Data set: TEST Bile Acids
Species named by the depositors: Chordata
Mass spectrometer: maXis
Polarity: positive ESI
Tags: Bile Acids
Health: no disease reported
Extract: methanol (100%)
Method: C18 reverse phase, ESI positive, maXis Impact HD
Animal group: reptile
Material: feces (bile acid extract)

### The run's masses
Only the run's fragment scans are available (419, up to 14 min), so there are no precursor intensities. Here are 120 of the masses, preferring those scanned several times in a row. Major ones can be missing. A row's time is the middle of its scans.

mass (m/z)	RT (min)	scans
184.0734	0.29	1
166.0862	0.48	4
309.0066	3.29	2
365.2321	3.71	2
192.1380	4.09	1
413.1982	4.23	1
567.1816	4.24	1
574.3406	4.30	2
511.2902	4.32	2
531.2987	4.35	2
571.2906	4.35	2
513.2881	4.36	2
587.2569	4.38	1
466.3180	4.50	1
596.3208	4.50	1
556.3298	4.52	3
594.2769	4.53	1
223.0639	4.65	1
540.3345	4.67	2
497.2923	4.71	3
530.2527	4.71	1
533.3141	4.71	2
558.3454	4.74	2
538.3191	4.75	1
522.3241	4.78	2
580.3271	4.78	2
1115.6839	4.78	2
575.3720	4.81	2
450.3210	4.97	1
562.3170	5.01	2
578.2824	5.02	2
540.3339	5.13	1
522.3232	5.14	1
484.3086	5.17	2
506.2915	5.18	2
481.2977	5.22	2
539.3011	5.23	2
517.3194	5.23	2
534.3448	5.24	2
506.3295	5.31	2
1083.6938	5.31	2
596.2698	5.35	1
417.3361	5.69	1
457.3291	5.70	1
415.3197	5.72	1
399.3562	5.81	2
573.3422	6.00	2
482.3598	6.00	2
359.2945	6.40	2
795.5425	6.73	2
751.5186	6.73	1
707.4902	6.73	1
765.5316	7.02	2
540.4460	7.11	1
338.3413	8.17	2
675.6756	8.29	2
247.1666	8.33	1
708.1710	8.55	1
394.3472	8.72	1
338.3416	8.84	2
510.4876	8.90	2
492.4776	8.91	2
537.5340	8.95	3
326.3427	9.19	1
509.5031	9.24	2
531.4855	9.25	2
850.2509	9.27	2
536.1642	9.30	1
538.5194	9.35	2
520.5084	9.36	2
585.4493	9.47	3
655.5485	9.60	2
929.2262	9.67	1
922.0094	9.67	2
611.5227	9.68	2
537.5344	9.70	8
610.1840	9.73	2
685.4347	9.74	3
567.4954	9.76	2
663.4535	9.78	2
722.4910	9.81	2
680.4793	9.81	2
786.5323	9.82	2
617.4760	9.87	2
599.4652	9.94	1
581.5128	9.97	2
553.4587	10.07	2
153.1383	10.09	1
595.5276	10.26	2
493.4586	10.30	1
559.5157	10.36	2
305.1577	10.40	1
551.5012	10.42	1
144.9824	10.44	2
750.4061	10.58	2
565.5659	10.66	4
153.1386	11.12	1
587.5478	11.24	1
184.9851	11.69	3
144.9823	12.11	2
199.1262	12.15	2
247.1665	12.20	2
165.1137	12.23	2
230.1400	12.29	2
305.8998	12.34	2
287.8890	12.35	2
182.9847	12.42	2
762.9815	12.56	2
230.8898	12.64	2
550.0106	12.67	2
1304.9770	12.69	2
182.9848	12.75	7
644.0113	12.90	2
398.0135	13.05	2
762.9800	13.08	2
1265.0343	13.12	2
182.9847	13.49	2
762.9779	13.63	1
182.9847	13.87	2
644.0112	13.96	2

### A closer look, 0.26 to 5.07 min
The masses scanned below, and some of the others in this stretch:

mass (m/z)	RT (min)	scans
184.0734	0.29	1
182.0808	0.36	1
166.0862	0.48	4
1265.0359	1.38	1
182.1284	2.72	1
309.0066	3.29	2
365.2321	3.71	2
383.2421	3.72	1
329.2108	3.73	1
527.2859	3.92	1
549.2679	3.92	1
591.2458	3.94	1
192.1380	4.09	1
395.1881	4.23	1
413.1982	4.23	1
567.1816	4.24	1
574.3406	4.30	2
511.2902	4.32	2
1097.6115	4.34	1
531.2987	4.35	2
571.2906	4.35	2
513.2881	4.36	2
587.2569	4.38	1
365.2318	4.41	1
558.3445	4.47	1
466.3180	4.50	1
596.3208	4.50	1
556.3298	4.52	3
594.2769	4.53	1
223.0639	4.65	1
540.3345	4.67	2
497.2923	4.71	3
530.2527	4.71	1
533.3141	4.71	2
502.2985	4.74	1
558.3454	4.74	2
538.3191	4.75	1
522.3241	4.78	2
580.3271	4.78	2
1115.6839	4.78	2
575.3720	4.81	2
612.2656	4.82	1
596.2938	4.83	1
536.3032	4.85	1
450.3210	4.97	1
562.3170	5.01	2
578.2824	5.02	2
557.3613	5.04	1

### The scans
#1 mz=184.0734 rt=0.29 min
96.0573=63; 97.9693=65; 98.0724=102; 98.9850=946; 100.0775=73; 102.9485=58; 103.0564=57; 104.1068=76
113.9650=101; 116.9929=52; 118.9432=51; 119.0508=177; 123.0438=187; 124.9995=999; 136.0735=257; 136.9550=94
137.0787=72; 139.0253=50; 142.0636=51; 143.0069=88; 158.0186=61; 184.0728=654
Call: [M]+ of C5H15NO4P; best candidate, uncertain: Phosphocholine, C[N+](C)(C)CCOP(=O)([O-])O. The call may need more than this one scan.
Peak assignments:
  98.9850 = H4O4P+ (C5H11N lost)
  104.1068 = C5H14NO+ (HPO3 lost)
  124.9995 = C2H6O4P+ (C3H9N lost)
  142.0636 = C3H13NO3P+ (C2H2O lost)
  184.0728 = C5H15NO4P+ (precursor)
Ranked candidates for C5H14NO4P [M]+:
  Phosphocholine, C[N+](C)(C)CCOP(=O)([O-])O, p=0.60
  other, p=0.40

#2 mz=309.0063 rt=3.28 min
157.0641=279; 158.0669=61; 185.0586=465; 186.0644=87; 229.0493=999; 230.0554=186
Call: Likely formula C13H8O7S ([M+H]+, ion C13H9O7S+).
Peak assignments:
  157.0641 = C11H9O+
  185.0586 = C12H9O2+
  229.0493 = C13H9O4+ (SO3 lost)
Ranked candidates for C13H8O7S [M+H]+:
  Urolithin a 3-sulfate, O=c1oc2cc(OS(=O)(=O)O)ccc2c2ccc(O)cc12, p=0.28
  (3-hydroxy-6-oxobenzo[c]chromen-8-yl) hydrogen sulfate, O=c1oc2cc(O)ccc2c2ccc(OS(=O)(=O)O)cc12 (in silico), p=0.07
  other, p=0.65

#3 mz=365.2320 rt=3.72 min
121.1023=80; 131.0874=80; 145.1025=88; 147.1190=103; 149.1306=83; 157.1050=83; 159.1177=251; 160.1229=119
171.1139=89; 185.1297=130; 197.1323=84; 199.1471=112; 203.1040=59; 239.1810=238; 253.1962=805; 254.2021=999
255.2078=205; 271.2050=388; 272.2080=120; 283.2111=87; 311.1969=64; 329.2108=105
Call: Ion formula C21H33O5+; adduct and structure open. This scan alone may not settle the call.

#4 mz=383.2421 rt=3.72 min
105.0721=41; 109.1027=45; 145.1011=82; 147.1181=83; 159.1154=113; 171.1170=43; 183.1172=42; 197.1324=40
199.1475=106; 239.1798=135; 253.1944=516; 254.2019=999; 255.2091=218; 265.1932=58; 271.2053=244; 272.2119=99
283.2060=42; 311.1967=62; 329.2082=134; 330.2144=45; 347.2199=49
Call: Ion formula probably C21H35O6+. Another ion of the same compound would help confirm this.
Peak assignments:
  145.1011 = C11H13+
  171.1170 = C13H15+
  183.1172 = C14H15+
  197.1324 = C15H17+
  199.1475 = C15H19+
  239.1798 = C18H23+
  253.1944 = C19H25+
  254.2019 = C19H26+•
  271.2053 = C19H27O+
  283.2060 = C20H27O+

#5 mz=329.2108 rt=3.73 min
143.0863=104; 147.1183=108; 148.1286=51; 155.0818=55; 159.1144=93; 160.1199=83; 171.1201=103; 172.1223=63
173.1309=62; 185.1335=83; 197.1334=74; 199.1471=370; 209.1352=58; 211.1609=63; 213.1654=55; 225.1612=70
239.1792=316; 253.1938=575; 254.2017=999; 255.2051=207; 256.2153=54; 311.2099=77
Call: Ion formula C21H29O3+; adduct and structure open.
Peak assignments:
  143.0863 = C11H11+
  199.1471 = C15H19+
  239.1792 = C18H23+ (C3H6O3 lost)
  253.1938 = C19H25+ (C2H4O3 lost)
  254.2017 = C19H26+•

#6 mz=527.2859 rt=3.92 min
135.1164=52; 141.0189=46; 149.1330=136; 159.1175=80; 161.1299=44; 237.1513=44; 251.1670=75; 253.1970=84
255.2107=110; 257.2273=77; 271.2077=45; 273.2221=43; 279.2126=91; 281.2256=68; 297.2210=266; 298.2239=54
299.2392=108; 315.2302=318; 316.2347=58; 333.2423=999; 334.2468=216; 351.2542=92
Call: Likely formula C27H42O10 ([M+H]+, ion C27H43O10+).
Peak assignments:
  135.1164 = C10H15+
  141.0189 = C6H5O4+
  149.1330 = C11H17+
  159.1175 = C12H15+
  255.2107 = C19H27+
  281.2256 = C21H29+
  297.2210 = C21H29O+
  333.2423 = C21H33O3+
Ranked candidates for C27H42O10 [M+H]+:
  CC12CC(=O)C3C(CCC4CC(OC5OC(C(=O)O)C(O)C(O)C5O)CCC43C)C1CCC2C(O)CO, p=0.19
  CC12CCC(O)CC1CCC1C2CCC2(C)C1CCC2(O)C(=O)COC1OC(C(=O)O)C(O)C(O)C1O, p=0.04
  other, p=0.77

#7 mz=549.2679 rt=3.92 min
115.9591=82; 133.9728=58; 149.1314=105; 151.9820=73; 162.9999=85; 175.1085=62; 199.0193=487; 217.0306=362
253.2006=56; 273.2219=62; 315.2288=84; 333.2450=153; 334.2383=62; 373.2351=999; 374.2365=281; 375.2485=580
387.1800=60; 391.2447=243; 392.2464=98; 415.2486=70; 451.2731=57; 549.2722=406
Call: Comes out with scan 6, and the two masses fit one molecule, C27H42O10, as [M+H]+ there and [M+Na]+ here. So this ion is probably C27H42NaO10+.

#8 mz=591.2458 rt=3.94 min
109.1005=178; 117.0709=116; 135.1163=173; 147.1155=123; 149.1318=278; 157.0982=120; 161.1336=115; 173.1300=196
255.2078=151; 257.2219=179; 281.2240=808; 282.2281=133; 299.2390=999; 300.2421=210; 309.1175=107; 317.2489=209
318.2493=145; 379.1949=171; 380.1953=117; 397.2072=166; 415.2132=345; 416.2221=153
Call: Mass differences fit C6H8O6 to 415.2132. Low-mass fragments fit 135.1163 C10H15+.

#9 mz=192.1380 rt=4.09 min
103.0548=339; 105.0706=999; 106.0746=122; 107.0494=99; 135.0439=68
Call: Ion formula probably C12H18NO+. The call may need more than this one scan.
Peak assignments:
  103.0548 = C8H7+ (C4H11NO lost)
  105.0706 = C8H9+ (C4H9NO lost)
  107.0494 = C7H7O+ (C5H11N lost)

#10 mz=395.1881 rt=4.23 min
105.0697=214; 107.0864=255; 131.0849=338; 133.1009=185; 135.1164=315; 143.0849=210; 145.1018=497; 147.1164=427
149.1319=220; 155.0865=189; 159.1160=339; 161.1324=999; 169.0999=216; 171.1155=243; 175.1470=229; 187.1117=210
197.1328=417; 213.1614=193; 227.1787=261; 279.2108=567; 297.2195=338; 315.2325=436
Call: Low-mass fragments fit 161.1324 C12H17+, 149.1319 C11H17+, 147.1164 C11H15+, 143.0849 C11H11+, 135.1164 C10H15+, 133.1009 C10H13+, 131.0849 C10H11+, 105.0697 C8H9+.

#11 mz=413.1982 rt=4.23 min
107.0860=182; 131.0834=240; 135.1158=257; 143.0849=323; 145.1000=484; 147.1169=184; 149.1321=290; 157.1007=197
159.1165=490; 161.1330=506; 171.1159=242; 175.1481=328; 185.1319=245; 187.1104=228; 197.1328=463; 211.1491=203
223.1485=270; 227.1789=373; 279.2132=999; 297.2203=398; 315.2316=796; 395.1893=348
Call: Low-mass fragments fit 159.1165 C12H15+, 157.1007 C12H13+, 149.1321 C11H17+, 147.1169 C11H15+, 143.0849 C11H11+.

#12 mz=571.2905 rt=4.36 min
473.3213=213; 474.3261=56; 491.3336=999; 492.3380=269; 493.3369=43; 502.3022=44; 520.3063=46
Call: Likely formula C27H48O9S ([M+Na]+, ion C27H48NaO9S+).
Peak assignments:
  491.3336 = C27H48NaO6+ (SO3 lost)

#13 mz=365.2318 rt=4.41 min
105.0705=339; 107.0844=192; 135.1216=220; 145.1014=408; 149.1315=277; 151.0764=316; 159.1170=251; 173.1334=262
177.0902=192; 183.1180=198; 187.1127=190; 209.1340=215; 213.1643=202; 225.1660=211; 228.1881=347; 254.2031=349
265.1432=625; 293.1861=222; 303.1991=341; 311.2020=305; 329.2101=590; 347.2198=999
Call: Likely formula C21H32O5 ([M+H]+, ion C21H33O5+).

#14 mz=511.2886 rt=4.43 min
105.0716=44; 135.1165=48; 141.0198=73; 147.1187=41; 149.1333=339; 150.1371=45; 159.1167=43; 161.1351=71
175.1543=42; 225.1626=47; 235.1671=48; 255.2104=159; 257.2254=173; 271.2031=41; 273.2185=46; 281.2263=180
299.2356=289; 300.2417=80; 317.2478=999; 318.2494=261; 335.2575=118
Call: Ion formula probably C27H43O9+.
Peak assignments:
  135.1165 = C10H15+
  149.1333 = C11H17+
  159.1167 = C12H15+
  225.1626 = C17H21+
  255.2104 = C19H27+
  257.2254 = C19H29+
  281.2263 = C21H29+
  317.2478 = C21H33O2+
  335.2575 = C21H35O3+

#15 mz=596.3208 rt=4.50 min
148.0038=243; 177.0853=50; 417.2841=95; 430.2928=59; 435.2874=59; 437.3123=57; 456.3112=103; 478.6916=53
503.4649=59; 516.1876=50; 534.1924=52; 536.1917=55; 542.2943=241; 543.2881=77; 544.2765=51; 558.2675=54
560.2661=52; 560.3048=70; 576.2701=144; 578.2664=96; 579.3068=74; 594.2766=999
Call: Ion formula probably C29H51NNaO8S+. This scan alone may not settle the call.

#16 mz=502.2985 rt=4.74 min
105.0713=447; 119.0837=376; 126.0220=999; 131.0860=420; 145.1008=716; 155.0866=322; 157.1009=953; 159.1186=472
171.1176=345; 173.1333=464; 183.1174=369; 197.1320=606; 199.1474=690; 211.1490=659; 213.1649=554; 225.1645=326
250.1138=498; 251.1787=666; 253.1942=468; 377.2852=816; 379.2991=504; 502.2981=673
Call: Ion formula C29H44NO4S+; adduct and structure open. May be an in-source fragment.
Peak assignments:
  126.0220 = C2H8NO3S+
  131.0860 = C10H11+
  145.1008 = C11H13+
  157.1009 = C12H13+
  171.1176 = C13H15+
  173.1333 = C13H17+
  183.1174 = C14H15+
  197.1320 = C15H17+
  199.1474 = C15H19+
  225.1645 = C17H21+
  251.1787 = C19H23+
  253.1942 = C19H25+
  379.2991 = C27H39O+
  502.2981 = C29H44NO4S+ (precursor)

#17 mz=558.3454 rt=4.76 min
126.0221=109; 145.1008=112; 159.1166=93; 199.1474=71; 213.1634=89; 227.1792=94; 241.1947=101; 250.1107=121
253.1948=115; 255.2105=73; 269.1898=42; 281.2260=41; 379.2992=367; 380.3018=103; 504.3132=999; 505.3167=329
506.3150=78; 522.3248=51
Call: Tentatively CC(CCCC(C)C1CCC2C3C(O)CC4CC(O)CCC4(C)C3CC(O)C12C)C(=O)NCCS(=O)(=O)O or a related isomer (C29H51NO7S, [M+H]+).
Peak assignments:
  126.0221 = C2H8NO3S+
  145.1008 = C11H13+
  159.1166 = C12H15+
  199.1474 = C15H19+
  213.1634 = C16H21+
  227.1792 = C17H23+
  241.1947 = C18H25+
  250.1107 = C10H20NO4S+
  253.1948 = C19H25+
  255.2105 = C19H27+
  269.1898 = C19H25O+
  281.2260 = C21H29+
  379.2992 = C27H39O+
  504.3132 = C29H46NO4S+ (3 H2O lost)
  522.3248 = C29H48NO5S+ (2 H2O lost)
Ranked candidates for C29H51NO7S [M+H]+:
  CC(CCCC(C)C1CCC2C3C(O)CC4CC(O)CCC4(C)C3CC(O)C12C)C(=O)NCCS(=O)(=O)O, p=0.27
  CC(CCCC(C)C1C(O)CC2C3C(O)CC4CC(O)CCC4(C)C3CCC21C)C(=O)NCCS(=O)(=O)O (in silico), p=0.06
  CC(CCCC(C)C1CCC2C3C(O)CC4CC(O)CC(O)C4(C)C3CCC12C)C(=O)NCCS(=O)(=O)O, p=0.05
  other, p=0.62

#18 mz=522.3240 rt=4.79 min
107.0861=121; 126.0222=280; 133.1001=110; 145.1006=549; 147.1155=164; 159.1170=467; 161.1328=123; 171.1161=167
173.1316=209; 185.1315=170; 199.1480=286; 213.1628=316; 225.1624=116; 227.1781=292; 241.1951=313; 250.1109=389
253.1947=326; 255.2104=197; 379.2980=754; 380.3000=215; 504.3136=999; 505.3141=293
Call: Comes out with scan 17, and together they fit one molecule, C29H51NO7S, as [M+H]+ there and [M+H-2H2O]+ here. The ion is then C29H48NO5S+.
Peak assignments:
  107.0861 = C8H11+
  133.1001 = C10H13+
  145.1006 = C11H13+
  159.1170 = C12H15+
  161.1328 = C12H17+
  171.1161 = C13H15+
  173.1316 = C13H17+
  185.1315 = C14H17+
  199.1480 = C15H19+
  213.1628 = C16H21+
  241.1951 = C18H25+
  253.1947 = C19H25+
  255.2104 = C19H27+
  379.2980 = C27H39O+
  504.3136 = C29H46NO4S+ (H2O lost)

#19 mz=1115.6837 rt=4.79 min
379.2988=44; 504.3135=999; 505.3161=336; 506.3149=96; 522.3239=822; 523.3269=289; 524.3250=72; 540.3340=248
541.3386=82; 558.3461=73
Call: Comes out with scan 17, and the two masses fit one molecule, C29H51NO7S, as [M+H]+ there and [2M+H]+ here. That would make the ion C58H103N2O14S2+.

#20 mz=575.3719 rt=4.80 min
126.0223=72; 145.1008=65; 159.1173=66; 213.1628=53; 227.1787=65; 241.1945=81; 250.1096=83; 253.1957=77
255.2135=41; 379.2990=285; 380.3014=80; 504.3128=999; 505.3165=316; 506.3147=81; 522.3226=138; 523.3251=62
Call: Appears at about the same time as scan 17, and together they fit one molecule, C29H51NO7S, as [M+H]+ there and [M+NH4]+ here. So this ion is probably C29H55N2O7S+.
Peak assignments:
  126.0223 = C2H8NO3S+
  145.1008 = C11H13+
  159.1173 = C12H15+
  213.1628 = C16H21+
  227.1787 = C17H23+
  241.1945 = C18H25+
  253.1957 = C19H25+
  255.2135 = C16H31S+
  504.3128 = C29H46NO4S+
  522.3226 = C29H48NO5S+ (2 H2O + NH3 lost)
Ranked candidates for C29H51NO7S [M+NH4]+:
  CC(CCCC(C)C1CCC2C3C(O)CC4CC(O)CCC4(C)C3CC(O)C12C)C(=O)NCCS(=O)(=O)O, p=0.47
  other, p=0.53

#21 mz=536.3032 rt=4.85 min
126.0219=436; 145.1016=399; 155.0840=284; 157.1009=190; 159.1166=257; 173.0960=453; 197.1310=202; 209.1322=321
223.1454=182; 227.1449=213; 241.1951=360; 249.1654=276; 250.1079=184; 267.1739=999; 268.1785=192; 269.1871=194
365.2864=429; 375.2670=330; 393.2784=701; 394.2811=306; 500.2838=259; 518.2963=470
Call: Ion formula C29H46NO6S+; adduct and structure open.
Peak assignments:
  126.0219 = C2H8NO3S+
  145.1016 = C11H13+
  157.1009 = C12H13+
  159.1166 = C12H15+
  173.0960 = C12H13O+
  209.1322 = C16H17+
  241.1951 = C18H25+
  250.1079 = C13H16NO4+
  267.1739 = C19H23O+
  365.2864 = C23H41OS+
  375.2670 = C27H35O+
  393.2784 = C27H37O2+
  500.2838 = C29H42NO4S+ (2 H2O lost)

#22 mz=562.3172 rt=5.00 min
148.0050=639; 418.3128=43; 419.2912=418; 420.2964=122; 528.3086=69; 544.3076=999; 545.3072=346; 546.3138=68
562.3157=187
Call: Likely formula C29H49NO6S ([M+Na]+, ion C29H49NNaO6S+).
Peak assignments:
  418.3128 = C26H44NOS+
  544.3076 = C29H47NNaO5S+ (H2O lost)
  562.3157 = C29H49NNaO6S+ (precursor)

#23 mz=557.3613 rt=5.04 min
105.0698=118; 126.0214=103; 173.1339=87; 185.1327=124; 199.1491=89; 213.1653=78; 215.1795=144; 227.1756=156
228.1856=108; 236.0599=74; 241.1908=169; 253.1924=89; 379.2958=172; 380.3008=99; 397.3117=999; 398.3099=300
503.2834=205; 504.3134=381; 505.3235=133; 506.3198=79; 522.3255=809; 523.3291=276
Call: Elutes with scan 22, and the two masses fit one molecule, C29H49NO6S, as [M+Na]+ there and [M+NH4]+ here. That would make the ion C29H53N2O6S+.
Peak assignments:
  105.0698 = C8H9+
  126.0214 = C2H8NO3S+
  185.1327 = C14H17+
  215.1795 = C16H23+
  227.1756 = C12H23N2O2+
  241.1908 = C13H25N2O2+
  379.2958 = C22H39N2O3+
  380.3008 = C19H42NO6+
  504.3134 = C29H46NO4S+ (2 H2O + NH3 lost)
  522.3255 = C29H48NO5S+ (H2O + NH3 lost)

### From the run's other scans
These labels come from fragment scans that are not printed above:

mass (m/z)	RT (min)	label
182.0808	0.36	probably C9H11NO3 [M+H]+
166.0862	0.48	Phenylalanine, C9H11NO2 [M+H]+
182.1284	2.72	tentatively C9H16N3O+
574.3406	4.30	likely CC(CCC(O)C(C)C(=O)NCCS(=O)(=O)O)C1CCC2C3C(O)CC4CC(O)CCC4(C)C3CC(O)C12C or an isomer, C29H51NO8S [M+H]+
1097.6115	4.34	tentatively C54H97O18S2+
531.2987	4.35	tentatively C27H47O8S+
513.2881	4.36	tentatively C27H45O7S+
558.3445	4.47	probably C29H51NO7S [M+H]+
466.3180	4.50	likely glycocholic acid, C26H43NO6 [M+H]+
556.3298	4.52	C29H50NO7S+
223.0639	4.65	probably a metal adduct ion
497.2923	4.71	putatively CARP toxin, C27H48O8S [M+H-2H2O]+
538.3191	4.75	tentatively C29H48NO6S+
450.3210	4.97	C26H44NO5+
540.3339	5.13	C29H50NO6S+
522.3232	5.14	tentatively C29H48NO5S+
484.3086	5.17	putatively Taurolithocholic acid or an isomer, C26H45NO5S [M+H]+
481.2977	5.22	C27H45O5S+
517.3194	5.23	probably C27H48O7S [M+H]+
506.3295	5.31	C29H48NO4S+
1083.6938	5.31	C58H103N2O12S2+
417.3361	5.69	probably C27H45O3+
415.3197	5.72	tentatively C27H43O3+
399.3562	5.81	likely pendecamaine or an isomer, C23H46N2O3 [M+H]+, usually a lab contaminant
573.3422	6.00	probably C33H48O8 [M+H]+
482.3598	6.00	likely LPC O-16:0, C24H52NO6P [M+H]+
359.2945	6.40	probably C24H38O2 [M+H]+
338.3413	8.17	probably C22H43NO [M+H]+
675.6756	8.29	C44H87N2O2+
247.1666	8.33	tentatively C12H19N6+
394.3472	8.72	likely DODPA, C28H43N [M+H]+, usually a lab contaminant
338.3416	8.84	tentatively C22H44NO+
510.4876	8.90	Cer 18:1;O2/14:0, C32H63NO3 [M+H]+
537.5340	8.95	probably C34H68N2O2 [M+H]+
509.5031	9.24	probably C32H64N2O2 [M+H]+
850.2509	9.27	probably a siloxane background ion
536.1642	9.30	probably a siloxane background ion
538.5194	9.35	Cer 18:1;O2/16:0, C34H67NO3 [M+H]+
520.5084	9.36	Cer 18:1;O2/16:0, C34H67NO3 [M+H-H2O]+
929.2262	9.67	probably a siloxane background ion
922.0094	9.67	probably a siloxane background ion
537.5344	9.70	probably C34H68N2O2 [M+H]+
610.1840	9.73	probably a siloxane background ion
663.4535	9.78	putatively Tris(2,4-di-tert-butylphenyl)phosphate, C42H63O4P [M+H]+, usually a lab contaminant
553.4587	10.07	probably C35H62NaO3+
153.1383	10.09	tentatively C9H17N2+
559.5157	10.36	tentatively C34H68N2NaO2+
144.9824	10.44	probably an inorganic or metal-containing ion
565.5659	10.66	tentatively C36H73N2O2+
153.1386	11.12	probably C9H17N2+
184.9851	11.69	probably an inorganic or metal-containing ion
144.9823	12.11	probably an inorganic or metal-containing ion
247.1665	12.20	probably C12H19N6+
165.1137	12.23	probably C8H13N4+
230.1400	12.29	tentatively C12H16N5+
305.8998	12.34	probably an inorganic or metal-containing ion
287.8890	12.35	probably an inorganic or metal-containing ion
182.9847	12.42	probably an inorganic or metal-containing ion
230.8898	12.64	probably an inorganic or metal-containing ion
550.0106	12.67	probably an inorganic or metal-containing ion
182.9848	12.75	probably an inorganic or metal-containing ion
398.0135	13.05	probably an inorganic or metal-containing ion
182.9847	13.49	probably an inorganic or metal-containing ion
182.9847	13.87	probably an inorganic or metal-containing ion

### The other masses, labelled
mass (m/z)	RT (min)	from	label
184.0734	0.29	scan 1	tentatively Phosphocholine, C5H15NO4P [M]+
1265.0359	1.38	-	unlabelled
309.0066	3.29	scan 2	probably C13H8O7S [M+H]+
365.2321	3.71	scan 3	probably C21H33O5+
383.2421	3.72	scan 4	tentatively C21H35O6+
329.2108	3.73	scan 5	C21H29O3+
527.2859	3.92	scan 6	probably C27H42O10 [M+H]+
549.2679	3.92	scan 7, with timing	probably [M+Na]+ of the molecule that gives 527.2859 (C27H42O10)
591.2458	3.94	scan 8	unlabelled
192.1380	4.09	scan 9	tentatively C12H18NO+
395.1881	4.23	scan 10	unlabelled
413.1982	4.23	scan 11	unlabelled
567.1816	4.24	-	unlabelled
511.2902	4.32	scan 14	tentatively C27H43O9+
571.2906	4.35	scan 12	probably C27H48O9S [M+Na]+
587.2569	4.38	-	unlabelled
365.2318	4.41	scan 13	probably C21H32O5 [M+H]+
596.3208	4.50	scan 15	tentatively C29H51NNaO8S+
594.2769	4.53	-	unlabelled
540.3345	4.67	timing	probably [M+H-H2O]+ of the molecule that gives 558.3454 (C29H51NO7S)
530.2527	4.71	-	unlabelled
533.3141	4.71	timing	probably [M+H]+ of the molecule that gives 497.2923 (putatively CARP toxin)
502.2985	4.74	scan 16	probably C29H44NO4S+
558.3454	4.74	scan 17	tentatively CC(CCCC(C)C1CCC2C3C(O)CC4CC(O)CCC4(C)C3CC(O)C12C)C(=O)NCCS(=O)(=O)O or an isomer, C29H51NO7S [M+H]+
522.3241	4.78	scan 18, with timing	probably [M+H-2H2O]+ of the molecule that gives 558.3454 (C29H51NO7S)
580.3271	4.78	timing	probably [M+Na]+ of the molecule that gives 558.3454 (C29H51NO7S)
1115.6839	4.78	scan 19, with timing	probably [2M+H]+ of the molecule that gives 558.3454 (C29H51NO7S)
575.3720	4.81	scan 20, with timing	probably [M+NH4]+ of the molecule that gives 558.3454 (C29H51NO7S)
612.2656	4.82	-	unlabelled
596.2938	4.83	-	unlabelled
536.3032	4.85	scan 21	C29H46NO6S+
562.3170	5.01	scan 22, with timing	probably [M+Na]+ of the molecule that gives 557.3613 (C29H49NO6S)
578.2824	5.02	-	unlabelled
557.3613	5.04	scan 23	probably C29H49NO6S [M+NH4]+
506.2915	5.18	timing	probably [M+Na]+ of the molecule that gives 484.3086 (putatively Taurolithocholic acid or an isomer)
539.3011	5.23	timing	probably [M+Na]+ of the molecule that gives 517.3194 (C27H48O7S)
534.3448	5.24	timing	probably [M+NH4]+ of the molecule that gives 517.3194 (C27H48O7S)
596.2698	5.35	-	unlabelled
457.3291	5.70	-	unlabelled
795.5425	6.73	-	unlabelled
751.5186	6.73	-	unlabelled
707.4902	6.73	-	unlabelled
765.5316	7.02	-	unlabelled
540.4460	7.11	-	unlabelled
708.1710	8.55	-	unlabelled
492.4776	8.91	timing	probably [M+H-H2O]+ of the molecule that gives 510.4876 (Cer 18:1;O2/14:0)
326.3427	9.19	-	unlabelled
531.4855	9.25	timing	probably [M+Na]+ of the molecule that gives 509.5031 (C32H64N2O2)
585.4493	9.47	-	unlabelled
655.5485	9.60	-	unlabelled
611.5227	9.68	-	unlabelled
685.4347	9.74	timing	probably [M+Na]+ of the molecule that gives 663.4535 (putatively Tris(2,4-di-tert-butylphenyl)phosphate), usually a lab contaminant
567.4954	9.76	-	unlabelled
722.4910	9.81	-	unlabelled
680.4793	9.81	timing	probably [M+NH4]+ of the molecule that gives 663.4535 (putatively Tris(2,4-di-tert-butylphenyl)phosphate), usually a lab contaminant
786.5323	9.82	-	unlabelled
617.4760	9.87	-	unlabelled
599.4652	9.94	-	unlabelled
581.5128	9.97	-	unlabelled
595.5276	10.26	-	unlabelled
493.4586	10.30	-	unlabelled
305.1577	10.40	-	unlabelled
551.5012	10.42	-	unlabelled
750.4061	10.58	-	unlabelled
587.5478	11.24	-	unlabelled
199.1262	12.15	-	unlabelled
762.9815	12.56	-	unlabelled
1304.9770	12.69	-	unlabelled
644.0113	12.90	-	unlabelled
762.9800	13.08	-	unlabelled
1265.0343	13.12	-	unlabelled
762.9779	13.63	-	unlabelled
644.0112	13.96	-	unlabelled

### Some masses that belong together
- At 3.92 min, 2 masses probably come from one molecule, C27H42O10: 527.2859 [M+H]+ and 549.2679 [M+Na]+.
- At 4.71 min, 2 masses probably come from one molecule, putatively CARP toxin (C27H48O8S): 497.2923 [M+H-2H2O]+ and 533.3141 [M+H]+.
- At 4.74 min, 6 masses probably come from one molecule, tentatively CC(CCCC(C)C1CCC2C3C(O)CC4CC(O)CCC4(C)C3CC(O)C12C)C(=O)NCCS(=O)(=O)O or an isomer (C29H51NO7S): 558.3454 [M+H]+, 580.3271 [M+Na]+, 575.3720 [M+NH4]+, 540.3345 [M+H-H2O]+, 522.3241 [M+H-2H2O]+ and 1115.6839 [2M+H]+.
- At 5.04 min, 2 masses probably come from one molecule, C29H49NO6S: 557.3613 [M+NH4]+ and 562.3170 [M+Na]+.
- At 5.17 min, 2 masses probably come from one molecule, putatively Taurolithocholic acid or an isomer (C26H45NO5S): 484.3086 [M+H]+ and 506.2915 [M+Na]+.
- At 5.23 min, 3 masses probably come from one molecule, C27H48O7S: 517.3194 [M+H]+, 539.3011 [M+Na]+ and 534.3448 [M+NH4]+.
- At 8.90 min, 2 masses probably come from one molecule, Cer 18:1;O2/14:0 (C32H63NO3): 510.4876 [M+H]+ and 492.4776 [M+H-H2O]+.
- At 9.24 min, 2 masses probably come from one molecule, C32H64N2O2: 509.5031 [M+H]+ and 531.4855 [M+Na]+.
- At 9.78 min, 3 masses probably come from one molecule, putatively Tris(2,4-di-tert-butylphenyl)phosphate (C42H63O4P), usually a lab contaminant: 663.4535 [M+H]+, 685.4347 [M+Na]+ and 680.4793 [M+NH4]+.